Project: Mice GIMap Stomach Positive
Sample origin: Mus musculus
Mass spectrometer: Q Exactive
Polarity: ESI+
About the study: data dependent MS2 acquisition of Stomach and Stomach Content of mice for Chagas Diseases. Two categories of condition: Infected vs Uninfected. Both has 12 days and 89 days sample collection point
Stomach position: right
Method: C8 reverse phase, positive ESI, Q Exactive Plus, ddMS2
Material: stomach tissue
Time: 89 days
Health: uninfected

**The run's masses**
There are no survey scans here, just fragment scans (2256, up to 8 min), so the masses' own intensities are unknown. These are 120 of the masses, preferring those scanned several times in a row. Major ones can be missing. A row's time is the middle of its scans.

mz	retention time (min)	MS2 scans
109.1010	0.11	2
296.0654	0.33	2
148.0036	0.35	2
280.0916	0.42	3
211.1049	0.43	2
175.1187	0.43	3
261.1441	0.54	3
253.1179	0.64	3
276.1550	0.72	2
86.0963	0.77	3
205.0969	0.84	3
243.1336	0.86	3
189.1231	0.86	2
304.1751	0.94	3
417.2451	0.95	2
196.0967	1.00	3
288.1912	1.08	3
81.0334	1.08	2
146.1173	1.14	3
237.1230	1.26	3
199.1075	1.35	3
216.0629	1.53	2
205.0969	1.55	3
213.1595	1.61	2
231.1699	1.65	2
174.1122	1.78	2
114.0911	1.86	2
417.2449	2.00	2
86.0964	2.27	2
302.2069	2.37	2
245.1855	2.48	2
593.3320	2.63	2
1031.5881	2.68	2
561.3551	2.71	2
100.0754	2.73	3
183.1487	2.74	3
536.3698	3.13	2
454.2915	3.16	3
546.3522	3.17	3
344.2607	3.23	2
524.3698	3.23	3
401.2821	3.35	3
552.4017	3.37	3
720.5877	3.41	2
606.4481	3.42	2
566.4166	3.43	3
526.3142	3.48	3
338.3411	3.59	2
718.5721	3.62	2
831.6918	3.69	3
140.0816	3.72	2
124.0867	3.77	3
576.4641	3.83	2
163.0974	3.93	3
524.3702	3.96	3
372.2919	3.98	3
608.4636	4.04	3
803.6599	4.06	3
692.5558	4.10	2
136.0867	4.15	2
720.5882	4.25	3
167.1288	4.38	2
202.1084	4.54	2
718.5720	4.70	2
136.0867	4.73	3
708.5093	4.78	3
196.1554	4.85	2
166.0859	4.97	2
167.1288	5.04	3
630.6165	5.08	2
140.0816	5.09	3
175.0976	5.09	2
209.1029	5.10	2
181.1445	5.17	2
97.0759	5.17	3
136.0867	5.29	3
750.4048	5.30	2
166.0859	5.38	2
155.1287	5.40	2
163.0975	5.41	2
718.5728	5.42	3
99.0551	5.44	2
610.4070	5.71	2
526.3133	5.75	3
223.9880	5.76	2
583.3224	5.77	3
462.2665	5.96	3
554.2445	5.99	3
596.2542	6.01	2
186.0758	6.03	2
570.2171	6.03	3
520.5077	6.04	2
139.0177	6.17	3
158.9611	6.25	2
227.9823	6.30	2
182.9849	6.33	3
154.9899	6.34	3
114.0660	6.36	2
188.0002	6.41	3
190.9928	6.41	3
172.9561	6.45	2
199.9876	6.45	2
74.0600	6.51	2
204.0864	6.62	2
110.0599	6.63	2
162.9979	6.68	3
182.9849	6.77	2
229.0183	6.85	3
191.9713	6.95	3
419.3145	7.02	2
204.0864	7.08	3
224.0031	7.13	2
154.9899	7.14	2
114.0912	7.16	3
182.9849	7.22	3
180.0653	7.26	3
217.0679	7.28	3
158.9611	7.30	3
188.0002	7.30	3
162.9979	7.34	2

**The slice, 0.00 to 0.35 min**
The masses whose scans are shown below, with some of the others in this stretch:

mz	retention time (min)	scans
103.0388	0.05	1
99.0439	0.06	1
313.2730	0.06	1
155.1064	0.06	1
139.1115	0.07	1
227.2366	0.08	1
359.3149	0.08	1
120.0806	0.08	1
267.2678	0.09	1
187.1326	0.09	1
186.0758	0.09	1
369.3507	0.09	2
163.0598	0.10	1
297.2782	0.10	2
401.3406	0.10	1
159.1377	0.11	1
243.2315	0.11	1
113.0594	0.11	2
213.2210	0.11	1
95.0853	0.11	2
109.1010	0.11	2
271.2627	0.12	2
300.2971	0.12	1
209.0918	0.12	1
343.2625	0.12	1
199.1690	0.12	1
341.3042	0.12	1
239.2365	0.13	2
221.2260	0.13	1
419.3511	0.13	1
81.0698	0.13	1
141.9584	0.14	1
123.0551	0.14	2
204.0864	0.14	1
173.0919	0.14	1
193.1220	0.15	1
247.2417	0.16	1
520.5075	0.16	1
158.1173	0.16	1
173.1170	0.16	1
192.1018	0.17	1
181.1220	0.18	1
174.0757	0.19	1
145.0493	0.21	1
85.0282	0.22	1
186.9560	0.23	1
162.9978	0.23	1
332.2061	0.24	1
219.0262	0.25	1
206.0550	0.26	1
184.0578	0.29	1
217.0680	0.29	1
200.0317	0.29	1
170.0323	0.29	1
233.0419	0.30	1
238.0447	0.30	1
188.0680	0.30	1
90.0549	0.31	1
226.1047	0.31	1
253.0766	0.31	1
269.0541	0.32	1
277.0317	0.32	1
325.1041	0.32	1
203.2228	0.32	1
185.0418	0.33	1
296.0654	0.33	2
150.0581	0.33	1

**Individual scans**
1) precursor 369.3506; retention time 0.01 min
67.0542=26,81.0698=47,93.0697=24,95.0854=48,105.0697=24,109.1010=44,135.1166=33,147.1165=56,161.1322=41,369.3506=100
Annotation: Composition C27H45+; not identified further. (p = 1.00).
Fragment ions: 67.0542 C5H7+; 81.0698 C6H9+; 93.0697 C7H9+; 95.0854 C7H11+; 105.0697 C8H9+; 109.1010 C8H13+; 135.1166 C10H15+; 147.1165 C11H15+; 161.1322 C12H17+; 369.3506 C27H45+ precursor

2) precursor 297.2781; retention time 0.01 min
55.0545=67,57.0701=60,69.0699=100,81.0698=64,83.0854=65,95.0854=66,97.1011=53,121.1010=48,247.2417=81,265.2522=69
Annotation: Tentatively the lipid FA 18:1 methyl ester (C19H36O2, [M+H]+). (p = 0.65).
Fragment ions: 55.0545 C4H7+; 57.0701 C4H9+; 69.0699 C5H9+; 81.0698 C6H9+; 83.0854 C6H11+; 95.0854 C7H11+; 97.1011 C7H13+; 121.1010 C9H13+; 247.2417 C18H31+; 265.2522 C18H33O+ (loss of CH4O)

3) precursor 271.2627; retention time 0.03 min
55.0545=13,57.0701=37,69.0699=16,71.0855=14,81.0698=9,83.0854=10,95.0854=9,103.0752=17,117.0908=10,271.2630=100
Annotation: Ion C17H35O2+, likely [M+H]+ of C17H34O2; structure open. (p = 0.99). Likely class: Fatty Acyls.
Fragment ions: 55.0545 C4H7+; 57.0701 C4H9+; 69.0699 C5H9+; 71.0855 C5H11+; 81.0698 C6H9+; 83.0854 C6H11+; 95.0854 C7H11+; 103.0752 C5H11O2+; 117.0908 C6H13O2+; 271.2630 C17H35O2+ precursor
Chance of each structure for C17H34O2 [M+H]+: Methyl hexadecanoate, CCCCCCCCCCCCCCCC(=O)OC: 0.19; something else: 0.81

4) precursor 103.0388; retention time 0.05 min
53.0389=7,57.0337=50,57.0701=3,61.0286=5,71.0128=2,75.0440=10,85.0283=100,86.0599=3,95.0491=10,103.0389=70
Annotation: Ion C4H7O3+, likely [M+H]+ of C4H6O3; structure open. (p = 0.99).
Fragment ions: 57.0337 C3H5O+ (loss of CH2O2); 61.0286 C2H5O2+ (loss of C2H2O); 75.0440 C3H7O2+ (loss of CO); 85.0283 C4H5O2+ (loss of H2O); 103.0389 C4H7O3+ precursor
Chance of each structure for C4H6O3 [M+H]+: 2-Oxobutyric acid, CCC(=O)C(=O)O: 0.12; 3-hydroxy-2-methoxyprop-2-enal, COC(C=O)=CO: 0.10; Methyl pyruvate, COC(=O)C(C)=O: 0.05; Acetoacetic acid, CC(=O)CC(=O)O: 0.04; something else: 0.69

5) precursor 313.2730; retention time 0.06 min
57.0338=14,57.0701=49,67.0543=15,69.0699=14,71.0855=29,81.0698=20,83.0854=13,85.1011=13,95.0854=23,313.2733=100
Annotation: Composition C19H37O3+; not identified further. (p = 1.00). Likely class: Glycerolipids.
Fragment ions: 57.0338 C3H5O+; 57.0701 C4H9+; 67.0543 C5H7+; 69.0699 C5H9+; 71.0855 C5H11+; 81.0698 C6H9+; 83.0854 C6H11+; 85.1011 C6H13+; 95.0854 C7H11+; 313.2733 C19H37O3+ precursor

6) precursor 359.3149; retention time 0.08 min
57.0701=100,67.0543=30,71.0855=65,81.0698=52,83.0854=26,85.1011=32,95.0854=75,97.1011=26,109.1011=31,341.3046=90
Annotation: Ion C21H43O4+, likely [M+H]+ of C21H42O4; structure open. (p = 1.00). Likely class: Glycerolipids.
Fragment ions: 57.0701 C4H9+; 67.0543 C5H7+; 71.0855 C5H11+; 81.0698 C6H9+; 83.0854 C6H11+; 85.1011 C6H13+; 95.0854 C7H11+; 97.1011 C7H13+; 109.1011 C8H13+; 341.3046 C21H41O3+ (loss of H2O)

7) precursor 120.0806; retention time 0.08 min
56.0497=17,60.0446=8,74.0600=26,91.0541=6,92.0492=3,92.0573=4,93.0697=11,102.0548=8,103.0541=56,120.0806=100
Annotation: Composition C8H10N+; not identified further. (p = 1.00).
Fragment ions: 56.0497 C3H6N+ (loss of C5H4); 91.0541 C7H7+ (loss of CH3N); 92.0492 C6H6N+ (loss of C2H4); 93.0697 C7H9+ (loss of HCN); 103.0541 C8H7+ (loss of NH3); 120.0806 C8H10N+ precursor

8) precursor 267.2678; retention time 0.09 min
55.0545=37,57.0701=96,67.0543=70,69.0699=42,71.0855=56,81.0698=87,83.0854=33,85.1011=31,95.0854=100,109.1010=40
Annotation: Composition C18H35O+; not identified further. (p = 1.00). Likely class: Fatty Acyls.
Fragment ions: 55.0545 C4H7+; 57.0701 C4H9+; 67.0543 C5H7+; 69.0699 C5H9+; 71.0855 C5H11+; 81.0698 C6H9+; 83.0854 C6H11+; 85.1011 C6H13+; 95.0854 C7H11+; 109.1010 C8H13+

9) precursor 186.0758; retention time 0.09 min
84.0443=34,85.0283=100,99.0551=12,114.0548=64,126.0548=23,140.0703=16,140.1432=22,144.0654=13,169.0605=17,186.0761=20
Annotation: Composition C8H12NO4+; not identified further. (p = 0.99).
Fragment ions: 84.0443 C4H6NO+; 85.0283 C4H5O2+; 114.0548 C5H8NO2+ (loss of C3H4O2); 126.0548 C6H8NO2+ (loss of C2H4O2); 140.0703 C7H10NO2+ (loss of CH2O2); 144.0654 C6H10NO3+ (loss of C2H2O); 186.0761 C8H12NO4+ precursor

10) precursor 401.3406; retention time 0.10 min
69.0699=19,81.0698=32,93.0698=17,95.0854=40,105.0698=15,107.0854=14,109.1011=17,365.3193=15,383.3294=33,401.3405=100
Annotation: Composition C27H45O2+; not identified further. (p = 1.00). Likely class: Steroids and steroid derivatives.
Fragment ions: 69.0699 C5H9+; 81.0698 C6H9+; 93.0698 C7H9+; 95.0854 C7H11+; 105.0698 C8H9+; 107.0854 C8H11+; 109.1011 C8H13+; 365.3193 C27H41+ (loss of 2 H2O); 383.3294 C27H43O+ (loss of H2O); 401.3405 C27H45O2+ precursor

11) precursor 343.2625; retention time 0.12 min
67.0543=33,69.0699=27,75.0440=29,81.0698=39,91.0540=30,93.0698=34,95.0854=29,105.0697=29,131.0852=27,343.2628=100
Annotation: The ion is best explained as C23H35O2+.
Fragment ions: 67.0543 C5H7+; 69.0699 C5H9+; 75.0440 C3H7O2+; 81.0698 C6H9+; 91.0540 C7H7+; 93.0698 C7H9+; 95.0854 C7H11+; 105.0697 C8H9+; 131.0852 C10H11+; 343.2628 C23H35O2+ precursor

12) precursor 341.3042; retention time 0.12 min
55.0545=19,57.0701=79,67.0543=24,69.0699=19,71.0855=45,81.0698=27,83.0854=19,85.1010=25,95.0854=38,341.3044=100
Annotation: Composition C21H41O3+; not identified further. (p = 1.00). Likely class: Glycerolipids.
Fragment ions: 55.0545 C4H7+; 57.0701 C4H9+; 67.0543 C5H7+; 69.0699 C5H9+; 71.0855 C5H11+; 81.0698 C6H9+; 83.0854 C6H11+; 85.1010 C6H13+; 95.0854 C7H11+; 341.3044 C21H41O3+ precursor

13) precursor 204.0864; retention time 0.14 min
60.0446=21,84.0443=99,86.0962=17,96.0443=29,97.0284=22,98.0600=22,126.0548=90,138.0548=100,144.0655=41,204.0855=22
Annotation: Likely N-acetylglucosamine, CC(=O)NC1C(O)OC(CO)C(O)C1O or a close isomer (C8H15NO6, [M+H-H2O]+). (p = 0.72). Likely class: Organooxygen compounds.
Fragment ions: 60.0446 C2H6NO+; 84.0443 C4H6NO+; 86.0962 C5H12N+; 96.0443 C5H6NO+; 97.0284 C5H5O2+; 98.0600 C5H8NO+; 126.0548 C6H8NO2+ (loss of C2H6O3); 138.0548 C7H8NO2+; 144.0655 C6H10NO3+ (loss of C2H4O2); 204.0855 C8H14NO5+ precursor
Chance of each structure: N-acetylglucosamine, CC(=O)NC1C(O)OC(CO)C(O)C1O as [M+H-H2O]+: 0.27; N-Acetyl-glucopyranosylamine, CC(=O)NC1OC(CO)C(O)C(O)C1O as [M+H-H2O]+: 0.10; CC1=NC2C(O1)OC(CO)C(O)C2O as [M+H]+: 0.04; something else: 0.59

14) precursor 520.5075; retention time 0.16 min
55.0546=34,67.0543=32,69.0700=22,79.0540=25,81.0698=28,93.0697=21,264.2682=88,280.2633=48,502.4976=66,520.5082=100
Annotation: Cer 18:1;O2/16:0, C34H67NO3, [M+H-H2O]+; ceramide by its class-specific fragments.
Fragment ions: 55.0546 C4H7+; 67.0543 C5H7+; 69.0700 C5H9+; 79.0540 C6H7+; 81.0698 C6H9+; 93.0697 C7H9+; 264.2682 C18H34N+; 280.2633 C18H34NO+; 502.4976 C34H64NO+ (loss of H2O); 520.5082 C34H66NO2+ precursor

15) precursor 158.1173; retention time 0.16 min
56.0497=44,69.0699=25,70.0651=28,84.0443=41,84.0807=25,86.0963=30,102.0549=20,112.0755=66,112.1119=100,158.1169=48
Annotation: Composition C8H16NO2+; not identified further. (p = 1.00).
Fragment ions: 56.0497 C3H6N+; 69.0699 C5H9+ (loss of C3H7NO2); 70.0651 C4H8N+ (loss of C4H8O2); 84.0443 C4H6NO+ (loss of C4H10O); 84.0807 C5H10N+ (loss of C3H6O2); 86.0963 C5H12N+ (loss of C3H4O2); 102.0549 C4H8NO2+ (loss of C4H8); 112.0755 C6H10NO+ (loss of C2H6O); 112.1119 C7H14N+ (loss of CH2O2); 158.1169 C8H16NO2+ precursor

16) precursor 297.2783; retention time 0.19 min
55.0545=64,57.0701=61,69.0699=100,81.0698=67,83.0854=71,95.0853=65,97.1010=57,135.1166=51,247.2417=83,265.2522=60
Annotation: Tentatively the lipid FA 18:1 methyl ester (C19H36O2, [M+H]+). (p = 0.65).
Fragment ions: 55.0545 C4H7+; 57.0701 C4H9+; 69.0699 C5H9+; 81.0698 C6H9+; 83.0854 C6H11+; 95.0853 C7H11+; 97.1010 C7H13+; 135.1166 C10H15+; 247.2417 C18H31+; 265.2522 C18H33O+ (loss of CH4O)

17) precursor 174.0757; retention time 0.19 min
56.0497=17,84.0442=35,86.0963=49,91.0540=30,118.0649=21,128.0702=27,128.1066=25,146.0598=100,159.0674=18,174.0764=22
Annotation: Composition C7H12NO4+; not identified further.

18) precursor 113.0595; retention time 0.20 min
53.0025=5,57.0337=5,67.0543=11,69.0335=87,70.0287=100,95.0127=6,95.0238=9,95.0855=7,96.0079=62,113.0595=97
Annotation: Ion C6H9O2+, likely [M+H]+ of C6H8O2; structure open.

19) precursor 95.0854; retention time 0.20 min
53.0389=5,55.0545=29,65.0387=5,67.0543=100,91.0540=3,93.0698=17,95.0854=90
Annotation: Composition C7H11+; not identified further. May be an in-source fragment. (p = 1.00).
Fragment ions: 53.0389 C4H5+ (loss of C3H6); 55.0545 C4H7+ (loss of C3H4); 65.0387 C5H5+ (loss of C2H6); 67.0543 C5H7+ (loss of C2H4); 95.0854 C7H11+ precursor

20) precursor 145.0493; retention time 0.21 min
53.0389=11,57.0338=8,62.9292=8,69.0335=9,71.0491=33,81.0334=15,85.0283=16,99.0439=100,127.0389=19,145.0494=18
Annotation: Composition C6H9O4+; not identified further. (p = 1.00).
Fragment ions: 53.0389 C4H5+ (loss of C2H4O4); 57.0338 C3H5O+ (loss of C3H4O3); 69.0335 C4H5O+ (loss of C2H4O3); 71.0491 C4H7O+ (loss of C2H2O3); 81.0334 C5H5O+ (loss of CH2O2 + H2O); 85.0283 C4H5O2+ (loss of C2H4O2); 99.0439 C5H7O2+ (loss of CH2O2); 127.0389 C6H7O3+ (loss of H2O); 145.0494 C6H9O4+ precursor

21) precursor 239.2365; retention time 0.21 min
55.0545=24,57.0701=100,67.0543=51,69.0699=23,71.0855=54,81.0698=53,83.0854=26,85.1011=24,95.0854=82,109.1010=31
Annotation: Composition C16H31O+; not identified further. (p = 1.00). Likely class: Fatty Acyls.
Fragment ions: 55.0545 C4H7+; 57.0701 C4H9+; 67.0543 C5H7+; 69.0699 C5H9+; 71.0855 C5H11+; 81.0698 C6H9+; 83.0854 C6H11+; 85.1011 C6H13+; 95.0854 C7H11+; 109.1010 C8H13+

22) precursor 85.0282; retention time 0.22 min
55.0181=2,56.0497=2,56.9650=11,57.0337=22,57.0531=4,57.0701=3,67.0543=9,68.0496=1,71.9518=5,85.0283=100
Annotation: Composition C4H5O2+; not identified further. May be an in-source fragment.

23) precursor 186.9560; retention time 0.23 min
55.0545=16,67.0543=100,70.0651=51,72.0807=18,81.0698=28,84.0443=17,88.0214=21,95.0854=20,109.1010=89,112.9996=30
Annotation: Formula: undetermined. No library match.

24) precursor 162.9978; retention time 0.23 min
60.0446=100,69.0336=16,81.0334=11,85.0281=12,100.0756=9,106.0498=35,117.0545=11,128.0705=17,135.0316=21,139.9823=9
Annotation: Reads as inorganic or metal-containing ion. A better scan would help confirm this. (p = 0.78)

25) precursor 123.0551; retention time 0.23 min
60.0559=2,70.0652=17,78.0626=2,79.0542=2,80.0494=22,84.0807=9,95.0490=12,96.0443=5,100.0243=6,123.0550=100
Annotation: Likely Nicotinamide, NC(=O)c1cccnc1 (C6H6N2O, [M+H]+).

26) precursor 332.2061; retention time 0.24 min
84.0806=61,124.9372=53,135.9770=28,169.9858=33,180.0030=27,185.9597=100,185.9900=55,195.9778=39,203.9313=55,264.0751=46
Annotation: By mass alone: 84.0806 C5H10N+. Often a marker: 84.0806 (lysine or pipecolate immonium); isomers are possible. Formula: undetermined. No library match.

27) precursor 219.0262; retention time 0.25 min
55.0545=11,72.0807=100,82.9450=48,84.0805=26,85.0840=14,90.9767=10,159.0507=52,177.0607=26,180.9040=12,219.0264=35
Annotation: Formula: undetermined. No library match.

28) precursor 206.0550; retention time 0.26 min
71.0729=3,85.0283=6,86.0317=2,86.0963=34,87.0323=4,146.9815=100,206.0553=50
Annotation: Likely Phosphocholine, C[N+](C)(C)CCOP(=O)([O-])O (C5H14NO4P, [M+Na]+). (p = 0.90). Likely class: Organic phosphoric acids and derivatives.
Fragment ions: 86.0963 C5H12N+; 146.9815 C2H5NaO4P+ (loss of C3H9N); 206.0553 C5H14NNaO4P+ precursor
Chance of each structure for C5H14NO4P [M+Na]+: Phosphocholine, C[N+](C)(C)CCOP(=O)([O-])O: 0.90; something else: 0.10

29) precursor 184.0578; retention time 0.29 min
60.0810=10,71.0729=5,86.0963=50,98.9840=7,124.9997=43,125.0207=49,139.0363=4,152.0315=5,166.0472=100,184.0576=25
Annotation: Best ion formula, uncertain: C6H11NNaO4+. (p = 0.57).
Fragment ions: 60.0810 C3H10N+; 125.0207 C4H6NaO3+ (loss of C2H5NO); 152.0315 C5H7NNaO3+ (loss of CH4O); 166.0472 C6H9NNaO3+ (loss of H2O); 184.0576 C6H11NNaO4+ precursor
Chance of each structure for C6H11NO4 [M+Na]+: Glutamic acid gamma methyl ester, COC(=O)CCC(N)C(=O)O: 0.34; something else: 0.66

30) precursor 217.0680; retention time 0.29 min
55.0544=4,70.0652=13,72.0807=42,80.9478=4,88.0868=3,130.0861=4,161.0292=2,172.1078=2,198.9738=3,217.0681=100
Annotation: By mass alone: 70.0652 C4H8N+, 55.0544 C4H7+. Often a marker: 70.0652 (proline immonium); isomers are possible. Formula: undetermined. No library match.

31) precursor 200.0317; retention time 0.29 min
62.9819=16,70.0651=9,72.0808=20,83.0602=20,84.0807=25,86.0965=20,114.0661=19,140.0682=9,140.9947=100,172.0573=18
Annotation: By mass alone: 83.0602 C4H7N2+. Formula: undetermined. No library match.

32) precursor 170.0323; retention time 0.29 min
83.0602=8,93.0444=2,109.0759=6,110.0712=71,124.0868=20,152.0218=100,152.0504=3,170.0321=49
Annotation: Likely Creatine, CN(CC(=O)O)C(=N)N (C4H9N3O2, [M+K]+). (p = 0.84). Likely class: Carboxylic acids and derivatives. Another ion of the same compound would help confirm this.
Fragment ions: 83.0602 C4H7N2+ (loss of H2KNO2); 152.0218 C4H7KN3O+ (loss of H2O); 170.0321 C4H9KN3O2+ precursor

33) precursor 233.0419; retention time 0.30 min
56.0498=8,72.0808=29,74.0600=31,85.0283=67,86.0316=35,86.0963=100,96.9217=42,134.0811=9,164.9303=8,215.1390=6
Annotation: By mass alone: 85.0283 C4H5O2+, 74.0600 C3H8NO+, 72.0808 C4H10N+, 56.0498 C3H6N+. Formula: undetermined. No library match.

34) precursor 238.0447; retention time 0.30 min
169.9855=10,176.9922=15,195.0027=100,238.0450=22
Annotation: [M+Na]+ of C5H14NO6P; best candidate, uncertain: glycerol-3-phosphoethanolamine, NCCOP(=O)(O)OCC(O)CO. (p = 0.61). Likely class: Glycerophospholipids.
Fragment ions: 176.9922 C3H7NaO5P+ (loss of C2H7NO); 195.0027 C3H9NaO6P+ (loss of C2H5N); 238.0450 C5H14NNaO6P+ precursor
Chance of each structure for C5H14NO6P [M+Na]+: glycerol-3-phosphoethanolamine, NCCOP(=O)(O)OCC(O)CO: 0.61; something else: 0.39

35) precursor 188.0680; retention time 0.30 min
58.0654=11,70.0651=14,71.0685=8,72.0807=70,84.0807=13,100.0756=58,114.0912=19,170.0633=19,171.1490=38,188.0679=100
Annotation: Composition C9H11NNaO2+; not identified further. Another ion of the same compound would help confirm this.

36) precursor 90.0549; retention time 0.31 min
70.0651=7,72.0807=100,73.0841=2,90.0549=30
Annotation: Composition C3H8NO2+; not identified further. Some main peaks are unassigned, so the spectrum may be mixed.

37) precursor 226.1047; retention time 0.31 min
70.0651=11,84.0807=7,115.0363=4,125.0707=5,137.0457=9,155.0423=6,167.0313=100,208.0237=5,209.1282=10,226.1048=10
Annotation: [M+Na]+ of C9H17NO4; best candidate, uncertain: Acetylcarnitine, CC(=O)OC(CC(=O)O)C[N+](C)(C)C. (p = 0.61).
Fragment ions: 70.0651 C4H8N+; 84.0807 C5H10N+; 115.0363 C3H8NaO3+; 167.0313 C6H8NaO4+ (loss of C3H9N); 226.1048 C9H17NNaO4+ precursor
Chance of each structure for C9H18NO4 [M+Na]+: Acetylcarnitine, CC(=O)OC(CC(=O)O)C[N+](C)(C)C: 0.61; something else: 0.39

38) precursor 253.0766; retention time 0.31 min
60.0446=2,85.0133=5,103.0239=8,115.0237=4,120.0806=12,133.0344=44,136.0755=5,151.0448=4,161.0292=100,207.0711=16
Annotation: Neutral losses: CH2O2 to 207.0711. By mass alone: 120.0806 C8H10N+. Formula: undetermined. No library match.

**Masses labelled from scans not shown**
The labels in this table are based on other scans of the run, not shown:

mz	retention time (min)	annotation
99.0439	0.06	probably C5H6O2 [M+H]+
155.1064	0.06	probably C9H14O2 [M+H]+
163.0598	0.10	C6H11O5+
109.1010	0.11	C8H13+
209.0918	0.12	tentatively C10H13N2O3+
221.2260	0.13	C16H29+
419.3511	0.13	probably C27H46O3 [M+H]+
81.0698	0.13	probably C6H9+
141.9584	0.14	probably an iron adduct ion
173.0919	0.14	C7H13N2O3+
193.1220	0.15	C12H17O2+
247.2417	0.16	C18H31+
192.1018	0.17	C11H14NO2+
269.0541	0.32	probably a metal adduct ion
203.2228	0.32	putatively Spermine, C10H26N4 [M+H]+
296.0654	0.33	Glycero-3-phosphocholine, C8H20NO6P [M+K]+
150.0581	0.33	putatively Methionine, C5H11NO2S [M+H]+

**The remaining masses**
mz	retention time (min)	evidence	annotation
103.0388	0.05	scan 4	probably C4H6O3 [M+H]+
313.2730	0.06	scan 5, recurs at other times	C19H37O3+ (perhaps background, or a peak's tail)
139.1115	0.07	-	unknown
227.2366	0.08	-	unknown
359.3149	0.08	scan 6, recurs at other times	probably C21H42O4 [M+H]+ (perhaps background, or a peak's tail)
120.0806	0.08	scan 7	C8H10N+
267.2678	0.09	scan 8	C18H35O+
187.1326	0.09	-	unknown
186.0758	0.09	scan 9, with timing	probably [M+H-2H2O]+ of the molecule that gives 204.0864 (likely N-acetylglucosamine or an isomer)
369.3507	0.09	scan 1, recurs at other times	C27H45+ (perhaps background, or a peak's tail)
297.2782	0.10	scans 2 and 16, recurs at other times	tentatively FA 18:1 methyl ester, C19H36O2 [M+H]+ (perhaps background, or a peak's tail)
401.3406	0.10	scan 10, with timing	probably [M+H-H2O]+ of the molecule that gives 419.3511 (C27H46O3)
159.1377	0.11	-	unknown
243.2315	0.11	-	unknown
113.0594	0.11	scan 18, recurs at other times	probably C6H8O2 [M+H]+ (perhaps background, or a peak's tail)
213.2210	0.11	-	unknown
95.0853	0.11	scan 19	C7H11+
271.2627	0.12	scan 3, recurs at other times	probably C17H34O2 [M+H]+ (perhaps background, or a peak's tail)
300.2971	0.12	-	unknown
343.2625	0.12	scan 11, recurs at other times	C23H35O2+ (perhaps background, or a peak's tail)
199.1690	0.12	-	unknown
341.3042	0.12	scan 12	C21H41O3+
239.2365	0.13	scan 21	C16H31O+
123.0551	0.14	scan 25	likely Nicotinamide, C6H6N2O [M+H]+
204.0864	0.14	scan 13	likely N-acetylglucosamine or an isomer, C8H15NO6 [M+H-H2O]+
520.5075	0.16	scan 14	Cer 18:1;O2/16:0, C34H67NO3 [M+H-H2O]+
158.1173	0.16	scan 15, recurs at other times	C8H16NO2+ (perhaps background, or a peak's tail)
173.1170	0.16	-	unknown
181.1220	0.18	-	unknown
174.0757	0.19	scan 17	probably C7H12NO4+
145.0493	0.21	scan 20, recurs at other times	C6H9O4+ (perhaps background, or a peak's tail)
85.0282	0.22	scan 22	probably C4H5O2+
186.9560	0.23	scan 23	unknown
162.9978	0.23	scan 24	probably an inorganic or metal-containing ion
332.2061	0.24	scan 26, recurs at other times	unknown (perhaps background, or a peak's tail)
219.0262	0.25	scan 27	unknown
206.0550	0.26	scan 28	likely Phosphocholine, C5H14NO4P [M+Na]+
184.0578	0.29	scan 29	tentatively C6H11NNaO4+
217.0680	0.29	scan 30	unknown
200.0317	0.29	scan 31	unknown
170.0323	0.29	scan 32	likely Creatine, C4H9N3O2 [M+K]+
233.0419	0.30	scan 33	unknown
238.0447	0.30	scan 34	tentatively glycerol-3-phosphoethanolamine, C5H14NO6P [M+Na]+
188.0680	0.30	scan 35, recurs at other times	probably C9H11NNaO2+ (perhaps background, or a peak's tail)
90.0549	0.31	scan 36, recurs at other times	probably C3H8NO2+ (the spectrum may be mixed) (perhaps background, or a peak's tail)
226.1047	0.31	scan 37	tentatively Acetylcarnitine, C9H17NO4 [M+Na]+
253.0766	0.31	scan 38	unknown
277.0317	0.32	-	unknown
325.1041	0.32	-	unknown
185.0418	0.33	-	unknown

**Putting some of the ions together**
- At 0.13 min, 2 masses probably come from one molecule, C27H46O3: 419.3511 [M+H]+ and 401.3406 [M+H-H2O]+.
- At 0.14 min, 2 masses probably come from one molecule, likely N-acetylglucosamine or an isomer (C8H15NO6): 204.0864 [M+H-H2O]+ and 186.0758 [M+H-2H2O]+.